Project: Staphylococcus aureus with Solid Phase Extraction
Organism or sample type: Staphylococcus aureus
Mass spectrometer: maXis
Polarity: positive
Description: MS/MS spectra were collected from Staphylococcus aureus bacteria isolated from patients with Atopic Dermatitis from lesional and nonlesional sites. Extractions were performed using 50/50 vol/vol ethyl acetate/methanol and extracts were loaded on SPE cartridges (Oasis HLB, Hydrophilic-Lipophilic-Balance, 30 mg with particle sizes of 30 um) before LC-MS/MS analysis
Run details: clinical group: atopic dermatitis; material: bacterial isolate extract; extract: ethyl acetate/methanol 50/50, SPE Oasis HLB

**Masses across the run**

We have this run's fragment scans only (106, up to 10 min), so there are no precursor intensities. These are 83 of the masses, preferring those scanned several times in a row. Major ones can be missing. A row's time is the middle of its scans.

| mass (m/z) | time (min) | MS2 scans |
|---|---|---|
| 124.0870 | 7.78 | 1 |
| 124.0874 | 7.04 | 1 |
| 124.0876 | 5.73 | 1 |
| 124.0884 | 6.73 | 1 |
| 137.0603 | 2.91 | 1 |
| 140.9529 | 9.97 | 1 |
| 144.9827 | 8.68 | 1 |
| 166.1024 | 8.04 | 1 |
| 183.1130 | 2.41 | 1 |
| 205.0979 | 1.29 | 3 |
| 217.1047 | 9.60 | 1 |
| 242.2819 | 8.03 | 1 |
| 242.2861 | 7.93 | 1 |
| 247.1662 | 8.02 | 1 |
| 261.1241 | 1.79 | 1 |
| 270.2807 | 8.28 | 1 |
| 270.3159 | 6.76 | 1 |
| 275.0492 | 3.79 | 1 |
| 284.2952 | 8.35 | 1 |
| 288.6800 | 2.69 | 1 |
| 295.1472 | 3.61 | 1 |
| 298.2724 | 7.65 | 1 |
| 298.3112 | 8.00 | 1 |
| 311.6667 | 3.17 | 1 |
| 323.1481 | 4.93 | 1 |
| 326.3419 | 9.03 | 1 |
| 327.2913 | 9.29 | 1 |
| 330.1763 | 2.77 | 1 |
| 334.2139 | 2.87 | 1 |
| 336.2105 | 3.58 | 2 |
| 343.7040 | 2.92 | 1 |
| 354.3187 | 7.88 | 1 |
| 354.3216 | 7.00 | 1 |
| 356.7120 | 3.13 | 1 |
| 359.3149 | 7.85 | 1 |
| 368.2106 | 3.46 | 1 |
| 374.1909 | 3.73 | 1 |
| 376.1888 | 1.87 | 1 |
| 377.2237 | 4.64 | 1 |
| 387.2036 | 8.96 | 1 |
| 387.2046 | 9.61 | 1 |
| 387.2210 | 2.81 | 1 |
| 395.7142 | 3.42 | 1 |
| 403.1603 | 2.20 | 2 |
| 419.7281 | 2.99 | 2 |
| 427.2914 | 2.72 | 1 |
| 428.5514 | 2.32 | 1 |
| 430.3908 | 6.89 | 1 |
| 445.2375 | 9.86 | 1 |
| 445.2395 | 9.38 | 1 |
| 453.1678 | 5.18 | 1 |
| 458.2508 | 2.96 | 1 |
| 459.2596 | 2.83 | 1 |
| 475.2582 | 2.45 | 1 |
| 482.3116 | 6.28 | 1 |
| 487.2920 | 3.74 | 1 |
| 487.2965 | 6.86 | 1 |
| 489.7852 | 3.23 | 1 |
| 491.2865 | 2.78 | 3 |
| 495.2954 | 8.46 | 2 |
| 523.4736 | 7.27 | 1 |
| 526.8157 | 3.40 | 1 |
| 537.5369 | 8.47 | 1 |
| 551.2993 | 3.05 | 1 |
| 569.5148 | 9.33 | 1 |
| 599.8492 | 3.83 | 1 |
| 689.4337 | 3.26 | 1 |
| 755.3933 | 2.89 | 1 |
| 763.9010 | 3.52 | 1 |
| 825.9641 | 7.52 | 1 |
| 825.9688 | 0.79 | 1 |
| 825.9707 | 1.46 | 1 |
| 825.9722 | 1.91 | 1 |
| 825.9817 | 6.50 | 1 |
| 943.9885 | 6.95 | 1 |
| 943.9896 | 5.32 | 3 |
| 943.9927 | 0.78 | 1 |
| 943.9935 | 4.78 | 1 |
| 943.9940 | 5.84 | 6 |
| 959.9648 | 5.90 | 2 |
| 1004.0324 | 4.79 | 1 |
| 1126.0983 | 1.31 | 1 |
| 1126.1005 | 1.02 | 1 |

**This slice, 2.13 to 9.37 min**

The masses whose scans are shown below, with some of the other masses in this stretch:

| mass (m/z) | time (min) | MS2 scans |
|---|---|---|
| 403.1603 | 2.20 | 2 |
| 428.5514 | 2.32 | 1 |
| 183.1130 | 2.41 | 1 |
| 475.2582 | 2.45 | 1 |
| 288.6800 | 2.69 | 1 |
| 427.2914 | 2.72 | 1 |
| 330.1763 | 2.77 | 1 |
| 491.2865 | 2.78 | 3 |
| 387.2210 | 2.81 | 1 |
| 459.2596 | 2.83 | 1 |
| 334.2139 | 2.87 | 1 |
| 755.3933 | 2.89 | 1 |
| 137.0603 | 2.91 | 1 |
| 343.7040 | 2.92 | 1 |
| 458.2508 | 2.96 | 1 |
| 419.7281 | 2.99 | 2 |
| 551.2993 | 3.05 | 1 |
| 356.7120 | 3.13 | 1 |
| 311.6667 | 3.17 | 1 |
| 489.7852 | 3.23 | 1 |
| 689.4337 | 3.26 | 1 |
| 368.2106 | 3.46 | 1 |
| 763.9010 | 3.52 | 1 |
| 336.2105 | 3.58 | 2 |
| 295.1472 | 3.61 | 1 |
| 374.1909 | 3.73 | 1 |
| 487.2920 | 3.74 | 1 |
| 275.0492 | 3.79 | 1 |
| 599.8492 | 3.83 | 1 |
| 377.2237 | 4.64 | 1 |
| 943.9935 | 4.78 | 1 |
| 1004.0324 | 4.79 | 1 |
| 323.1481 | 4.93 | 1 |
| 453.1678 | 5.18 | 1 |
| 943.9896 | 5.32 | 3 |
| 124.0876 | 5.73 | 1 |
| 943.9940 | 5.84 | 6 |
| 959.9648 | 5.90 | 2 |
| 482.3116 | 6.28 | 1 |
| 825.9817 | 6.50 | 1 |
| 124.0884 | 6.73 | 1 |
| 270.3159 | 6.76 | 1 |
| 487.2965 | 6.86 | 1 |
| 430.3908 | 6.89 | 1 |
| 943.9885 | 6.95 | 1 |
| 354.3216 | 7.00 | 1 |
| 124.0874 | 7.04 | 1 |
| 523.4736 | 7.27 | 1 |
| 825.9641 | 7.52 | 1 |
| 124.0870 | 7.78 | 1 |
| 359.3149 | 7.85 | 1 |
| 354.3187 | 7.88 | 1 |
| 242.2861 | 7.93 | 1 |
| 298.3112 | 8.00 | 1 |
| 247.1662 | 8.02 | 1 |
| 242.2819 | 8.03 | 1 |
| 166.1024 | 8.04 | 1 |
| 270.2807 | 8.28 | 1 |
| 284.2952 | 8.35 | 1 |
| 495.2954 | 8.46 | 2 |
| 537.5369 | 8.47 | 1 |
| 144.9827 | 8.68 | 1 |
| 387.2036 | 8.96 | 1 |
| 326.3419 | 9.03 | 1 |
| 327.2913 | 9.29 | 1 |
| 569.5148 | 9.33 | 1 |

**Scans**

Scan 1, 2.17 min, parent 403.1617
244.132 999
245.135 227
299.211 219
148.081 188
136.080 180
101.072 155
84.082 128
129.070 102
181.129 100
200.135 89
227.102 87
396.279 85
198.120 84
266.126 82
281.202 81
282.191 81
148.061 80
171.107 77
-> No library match. No formula scored well. Small ions: 129.070 C10H9+, 101.072 C4H9N2O+.

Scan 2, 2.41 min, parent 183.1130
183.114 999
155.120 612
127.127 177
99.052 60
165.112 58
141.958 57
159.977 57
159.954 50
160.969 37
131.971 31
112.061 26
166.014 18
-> Composition C9H15N2O2+; not identified further. A better scan would help confirm this.

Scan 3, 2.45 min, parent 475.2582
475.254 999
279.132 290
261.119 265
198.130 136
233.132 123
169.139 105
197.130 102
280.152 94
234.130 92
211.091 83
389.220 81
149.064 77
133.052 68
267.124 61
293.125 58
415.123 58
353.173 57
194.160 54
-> Best ion formula, uncertain: C24H35N4O6+. A better scan would help confirm this. Estimated probability 0.53.

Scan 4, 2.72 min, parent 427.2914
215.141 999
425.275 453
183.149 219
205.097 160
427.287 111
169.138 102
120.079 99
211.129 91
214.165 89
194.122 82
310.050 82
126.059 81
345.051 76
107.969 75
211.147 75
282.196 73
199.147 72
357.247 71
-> C21H39N4O5+; most likely C21H38N4O5 as [M+H]+. No structure assigned. A better scan would help confirm this. Estimated probability 0.76.

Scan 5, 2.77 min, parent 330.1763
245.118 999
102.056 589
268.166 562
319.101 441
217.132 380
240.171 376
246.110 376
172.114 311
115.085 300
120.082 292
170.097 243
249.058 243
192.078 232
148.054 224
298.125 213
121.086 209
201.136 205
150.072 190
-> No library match. No formula scored well. Losses from the precursor: C5H7NO3 to 201.136. Small ions: 115.085 C5H11N2O+, 102.056 C4H8NO2+.

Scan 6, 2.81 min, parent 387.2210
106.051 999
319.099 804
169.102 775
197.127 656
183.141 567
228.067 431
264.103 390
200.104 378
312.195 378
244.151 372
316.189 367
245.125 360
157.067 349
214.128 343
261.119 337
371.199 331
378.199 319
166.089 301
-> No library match. No formula scored well.

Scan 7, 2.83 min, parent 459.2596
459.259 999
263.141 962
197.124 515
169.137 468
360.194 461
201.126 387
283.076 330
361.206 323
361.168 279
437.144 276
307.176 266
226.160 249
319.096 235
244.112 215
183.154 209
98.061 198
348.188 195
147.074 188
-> C24H35N4O5+; most likely C24H34N4O5 as [M+H]+. No structure assigned. Estimated probability 0.91. Class: Polypeptides. A better scan would help confirm this.
Possible structures for C24H34N4O5 [M+H]+ (probability): 21% CC(C)C(N)C(=O)N1CCCC1C(=O)N1CCCC1C(=O)NC(Cc1ccccc1)C(=O)O (in silico); 79% none of these

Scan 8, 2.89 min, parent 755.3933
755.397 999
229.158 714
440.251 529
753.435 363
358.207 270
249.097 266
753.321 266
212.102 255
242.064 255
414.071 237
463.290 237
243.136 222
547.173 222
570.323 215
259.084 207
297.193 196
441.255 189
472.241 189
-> C33H55N8O12+; most likely C33H54N8O12 as [M+H]+. No structure assigned. A better scan would help confirm this. Estimated probability 0.78.

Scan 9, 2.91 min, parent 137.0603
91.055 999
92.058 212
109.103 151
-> C8H9O2+; most likely C8H8O2 as [M+H]+. No structure assigned. Estimated probability 0.85.
Possible structures for C8H8O2 [M+H]+ (probability): 27% Phenylacetic acid, O=C(O)Cc1ccccc1; 73% none of these

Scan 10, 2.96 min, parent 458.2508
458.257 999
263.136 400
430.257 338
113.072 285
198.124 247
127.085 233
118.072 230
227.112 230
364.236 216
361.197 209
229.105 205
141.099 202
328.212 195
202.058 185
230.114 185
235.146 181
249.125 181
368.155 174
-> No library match. No formula scored well. Losses from the precursor: CO to 430.257. Small ions: 113.072 C5H9N2O+.

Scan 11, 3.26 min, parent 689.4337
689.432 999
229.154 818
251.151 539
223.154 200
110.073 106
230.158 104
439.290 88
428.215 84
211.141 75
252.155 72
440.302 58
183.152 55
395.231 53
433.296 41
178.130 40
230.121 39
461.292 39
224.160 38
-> C34H57N8O7+; most likely C34H56N8O7 as [M+H]+. No structure assigned. Estimated probability 0.94.
Possible structures for C34H56N8O7 [M+H]+ (probability): 28% CC(C)CC(NC(=O)C1CCCN1C(=O)C(CC(C)C)NC(=O)C1CCCN1C(=O)C(CC(C)C)NC(=O)C(N)Cc1cnc[nH]1)C(=O)O; 72% none of these

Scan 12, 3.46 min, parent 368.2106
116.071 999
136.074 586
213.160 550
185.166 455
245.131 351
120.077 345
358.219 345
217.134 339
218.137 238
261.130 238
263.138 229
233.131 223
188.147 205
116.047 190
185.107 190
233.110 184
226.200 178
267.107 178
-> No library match. No formula scored well. Losses from the precursor: C6H12O6 to 188.147. Small ions: 116.071 C5H10NO2+.

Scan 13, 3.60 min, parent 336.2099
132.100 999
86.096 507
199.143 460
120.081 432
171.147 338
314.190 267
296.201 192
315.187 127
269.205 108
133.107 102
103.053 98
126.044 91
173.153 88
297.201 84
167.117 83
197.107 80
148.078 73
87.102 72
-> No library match. No formula scored well. Small ions: 120.081 C8H10N+, 86.096 C5H12N+.

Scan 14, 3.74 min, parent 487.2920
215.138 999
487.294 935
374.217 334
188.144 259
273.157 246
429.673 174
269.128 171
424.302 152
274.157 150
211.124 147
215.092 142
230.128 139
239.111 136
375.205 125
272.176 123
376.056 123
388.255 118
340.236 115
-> Best ion formula, uncertain: C26H39N4O5+. A better scan would help confirm this. Estimated probability 0.73.

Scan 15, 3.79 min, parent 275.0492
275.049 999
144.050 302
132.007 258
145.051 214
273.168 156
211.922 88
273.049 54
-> Composition C13H11N2O3S+; not identified further. A better scan would help confirm this.

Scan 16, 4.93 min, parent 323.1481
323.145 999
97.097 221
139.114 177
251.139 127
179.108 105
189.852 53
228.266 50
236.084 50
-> Best ion formula, uncertain: C15H24NaO6+. A better scan would help confirm this.

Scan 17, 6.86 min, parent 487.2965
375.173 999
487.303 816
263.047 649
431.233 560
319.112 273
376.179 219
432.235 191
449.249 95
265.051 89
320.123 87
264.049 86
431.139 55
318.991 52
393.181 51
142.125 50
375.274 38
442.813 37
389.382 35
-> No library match. Candidate ion formulas, none certain: C28H43N2O3S+, score 0.10. Losses from the precursor: C4H8 to 431.233.

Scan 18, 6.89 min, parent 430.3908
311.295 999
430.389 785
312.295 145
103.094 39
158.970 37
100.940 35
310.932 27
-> Tentatively bis(2-hydroxyethyl)-methyl-(2-octadecanoyloxyethyl)azanium, CCCCCCCCCCCCCCCCCC(=O)OCC[N+](C)(CCO)CCO or a related isomer (C25H52NO4, [M]+). Estimated probability 0.61.

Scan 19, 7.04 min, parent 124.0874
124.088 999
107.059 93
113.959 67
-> Best ion formula, uncertain: C6H10N3+. Possibly formed in the source. Estimated probability 0.61.

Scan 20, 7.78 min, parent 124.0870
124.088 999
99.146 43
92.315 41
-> Best ion formula, uncertain: C6H10N3+. A better scan would help confirm this.

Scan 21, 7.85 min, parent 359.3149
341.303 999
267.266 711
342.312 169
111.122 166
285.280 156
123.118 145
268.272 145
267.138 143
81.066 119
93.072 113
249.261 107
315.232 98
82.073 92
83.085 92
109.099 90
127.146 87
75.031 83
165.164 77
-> Assigned product ions: 341.303 C21H41O3+, 267.266 C18H35O+. A weak lead: MG 18:0, C21H42O4, [M+H]+. Estimated probability 0.65.

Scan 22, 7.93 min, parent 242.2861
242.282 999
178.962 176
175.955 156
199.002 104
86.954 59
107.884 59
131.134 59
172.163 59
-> Best ion formula, uncertain: C16H36N+. A better scan would help confirm this.

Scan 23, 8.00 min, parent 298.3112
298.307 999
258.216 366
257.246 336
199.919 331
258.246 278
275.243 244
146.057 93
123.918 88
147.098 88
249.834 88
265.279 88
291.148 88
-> Best ion formula, uncertain: C19H40NO+. A better scan would help confirm this. Some main peaks are unassigned, so the spectrum may be mixed.

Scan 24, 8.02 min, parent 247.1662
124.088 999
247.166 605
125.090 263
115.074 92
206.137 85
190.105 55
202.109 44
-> Composition C12H19N6+; not identified further. A better scan would help confirm this.

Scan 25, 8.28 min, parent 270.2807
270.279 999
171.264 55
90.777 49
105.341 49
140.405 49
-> Best ion formula, uncertain: C17H36NO+. A better scan would help confirm this.

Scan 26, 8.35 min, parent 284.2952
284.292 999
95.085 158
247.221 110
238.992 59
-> Best ion formula, uncertain: C18H38NO+.

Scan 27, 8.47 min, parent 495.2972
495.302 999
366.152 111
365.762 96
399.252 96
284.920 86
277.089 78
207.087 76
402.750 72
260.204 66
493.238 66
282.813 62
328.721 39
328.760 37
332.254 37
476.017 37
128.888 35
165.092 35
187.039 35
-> Composition C29H45NaO3P+; not identified further. Another ion of the same compound would help confirm this.

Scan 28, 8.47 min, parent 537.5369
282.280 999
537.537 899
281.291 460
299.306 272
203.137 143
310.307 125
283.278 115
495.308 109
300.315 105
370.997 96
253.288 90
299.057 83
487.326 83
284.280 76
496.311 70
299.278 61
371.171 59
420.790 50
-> Fragment formulas: 310.307 C20H40NO+, 299.306 C18H39N2O+, 282.280 C18H36NO+, 281.291 C18H37N2+, 253.288 C18H37+. Best ion formula, uncertain: C34H69N2O2+. Estimated probability 0.56.
Possible structures for C34H68N2O2 [M+H]+ (probability): 39% N-[2-(hexadecanoylamino)ethyl]hexadecanamide, CCCCCCCCCCCCCCCC(=O)NCCNC(=O)CCCCCCCCCCCCCCC; 61% none of these

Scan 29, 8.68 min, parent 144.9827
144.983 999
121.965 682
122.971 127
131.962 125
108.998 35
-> Best ion formula, uncertain: C5H2N2NaS+. A better scan would help confirm this.

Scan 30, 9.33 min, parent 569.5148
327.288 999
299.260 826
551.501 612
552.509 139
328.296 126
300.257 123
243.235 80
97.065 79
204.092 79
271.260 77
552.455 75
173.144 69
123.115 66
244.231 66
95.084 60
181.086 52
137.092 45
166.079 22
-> Assigned ions: 551.501 C35H67O4+, 327.288 C20H39O3+, 271.260 C17H35O2+, 123.115 C9H15+, 97.065 C6H9O+, 95.084 C7H11+. Best ion formula, uncertain: C35H69O5+.

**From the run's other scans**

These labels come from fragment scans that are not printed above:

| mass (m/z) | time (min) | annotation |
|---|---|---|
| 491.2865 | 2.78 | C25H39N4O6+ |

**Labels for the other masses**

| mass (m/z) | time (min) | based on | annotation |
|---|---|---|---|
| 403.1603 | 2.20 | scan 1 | unassigned |
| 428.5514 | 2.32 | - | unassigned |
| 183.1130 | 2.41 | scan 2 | probably C9H15N2O2+ |
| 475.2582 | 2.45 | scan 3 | tentatively C24H35N4O6+ |
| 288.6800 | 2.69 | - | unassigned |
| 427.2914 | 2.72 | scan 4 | probably C21H38N4O5 [M+H]+ |
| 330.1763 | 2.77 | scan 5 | unassigned |
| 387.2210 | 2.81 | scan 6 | unassigned |
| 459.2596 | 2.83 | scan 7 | probably C24H34N4O5 [M+H]+ |
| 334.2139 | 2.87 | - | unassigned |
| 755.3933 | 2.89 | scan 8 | probably C33H54N8O12 [M+H]+ |
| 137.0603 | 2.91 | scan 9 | probably C8H8O2 [M+H]+ |
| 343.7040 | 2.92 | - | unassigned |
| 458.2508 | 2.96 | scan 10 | unassigned |
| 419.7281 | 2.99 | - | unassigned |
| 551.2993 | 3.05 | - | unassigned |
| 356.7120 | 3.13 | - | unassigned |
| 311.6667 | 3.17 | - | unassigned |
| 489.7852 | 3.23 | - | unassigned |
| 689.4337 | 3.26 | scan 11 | probably C34H56N8O7 [M+H]+ |
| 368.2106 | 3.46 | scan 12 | unassigned |
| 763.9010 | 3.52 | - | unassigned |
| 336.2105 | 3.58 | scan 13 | unassigned |
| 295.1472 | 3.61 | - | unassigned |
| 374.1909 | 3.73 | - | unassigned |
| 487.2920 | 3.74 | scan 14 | tentatively C26H39N4O5+ |
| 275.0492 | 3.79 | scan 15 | probably C13H11N2O3S+ |
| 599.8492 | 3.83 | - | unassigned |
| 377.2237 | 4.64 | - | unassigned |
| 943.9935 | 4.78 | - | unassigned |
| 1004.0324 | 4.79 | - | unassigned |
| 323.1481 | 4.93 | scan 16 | tentatively C15H24NaO6+ |
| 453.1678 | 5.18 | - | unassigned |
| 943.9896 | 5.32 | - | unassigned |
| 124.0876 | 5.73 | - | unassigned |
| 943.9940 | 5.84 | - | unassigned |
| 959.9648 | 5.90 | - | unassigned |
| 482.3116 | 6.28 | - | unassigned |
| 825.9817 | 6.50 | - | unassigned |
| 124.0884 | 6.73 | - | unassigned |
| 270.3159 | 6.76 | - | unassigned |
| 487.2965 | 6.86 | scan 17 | unassigned |
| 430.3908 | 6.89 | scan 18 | tentatively bis(2-hydroxyethyl)-methyl-(2-octadecanoyloxyethyl)azanium or an isomer, C25H52NO4 [M]+, usually a lab contaminant |
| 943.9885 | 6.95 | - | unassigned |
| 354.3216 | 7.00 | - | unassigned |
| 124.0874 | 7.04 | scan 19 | tentatively C6H10N3+ |
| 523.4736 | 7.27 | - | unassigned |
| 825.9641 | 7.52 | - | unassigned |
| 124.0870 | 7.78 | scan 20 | tentatively C6H10N3+ |
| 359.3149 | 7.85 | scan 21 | tentatively MG 18:0, C21H42O4 [M+H]+ |
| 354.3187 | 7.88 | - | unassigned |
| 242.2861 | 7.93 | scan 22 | tentatively C16H36N+ |
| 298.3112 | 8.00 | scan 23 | tentatively C19H40NO+ (the spectrum may be mixed) |
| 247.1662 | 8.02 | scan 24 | probably C12H19N6+ |
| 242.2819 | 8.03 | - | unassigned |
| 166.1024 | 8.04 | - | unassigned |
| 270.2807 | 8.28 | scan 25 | tentatively C17H36NO+ |
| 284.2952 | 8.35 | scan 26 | tentatively C18H38NO+ |
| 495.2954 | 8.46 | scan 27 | probably C29H45NaO3P+ |
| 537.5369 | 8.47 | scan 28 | tentatively C34H69N2O2+ |
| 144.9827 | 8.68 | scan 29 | tentatively C5H2N2NaS+ |
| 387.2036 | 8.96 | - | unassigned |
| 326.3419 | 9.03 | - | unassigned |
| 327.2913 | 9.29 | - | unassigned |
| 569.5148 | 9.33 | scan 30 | tentatively C35H69O5+ |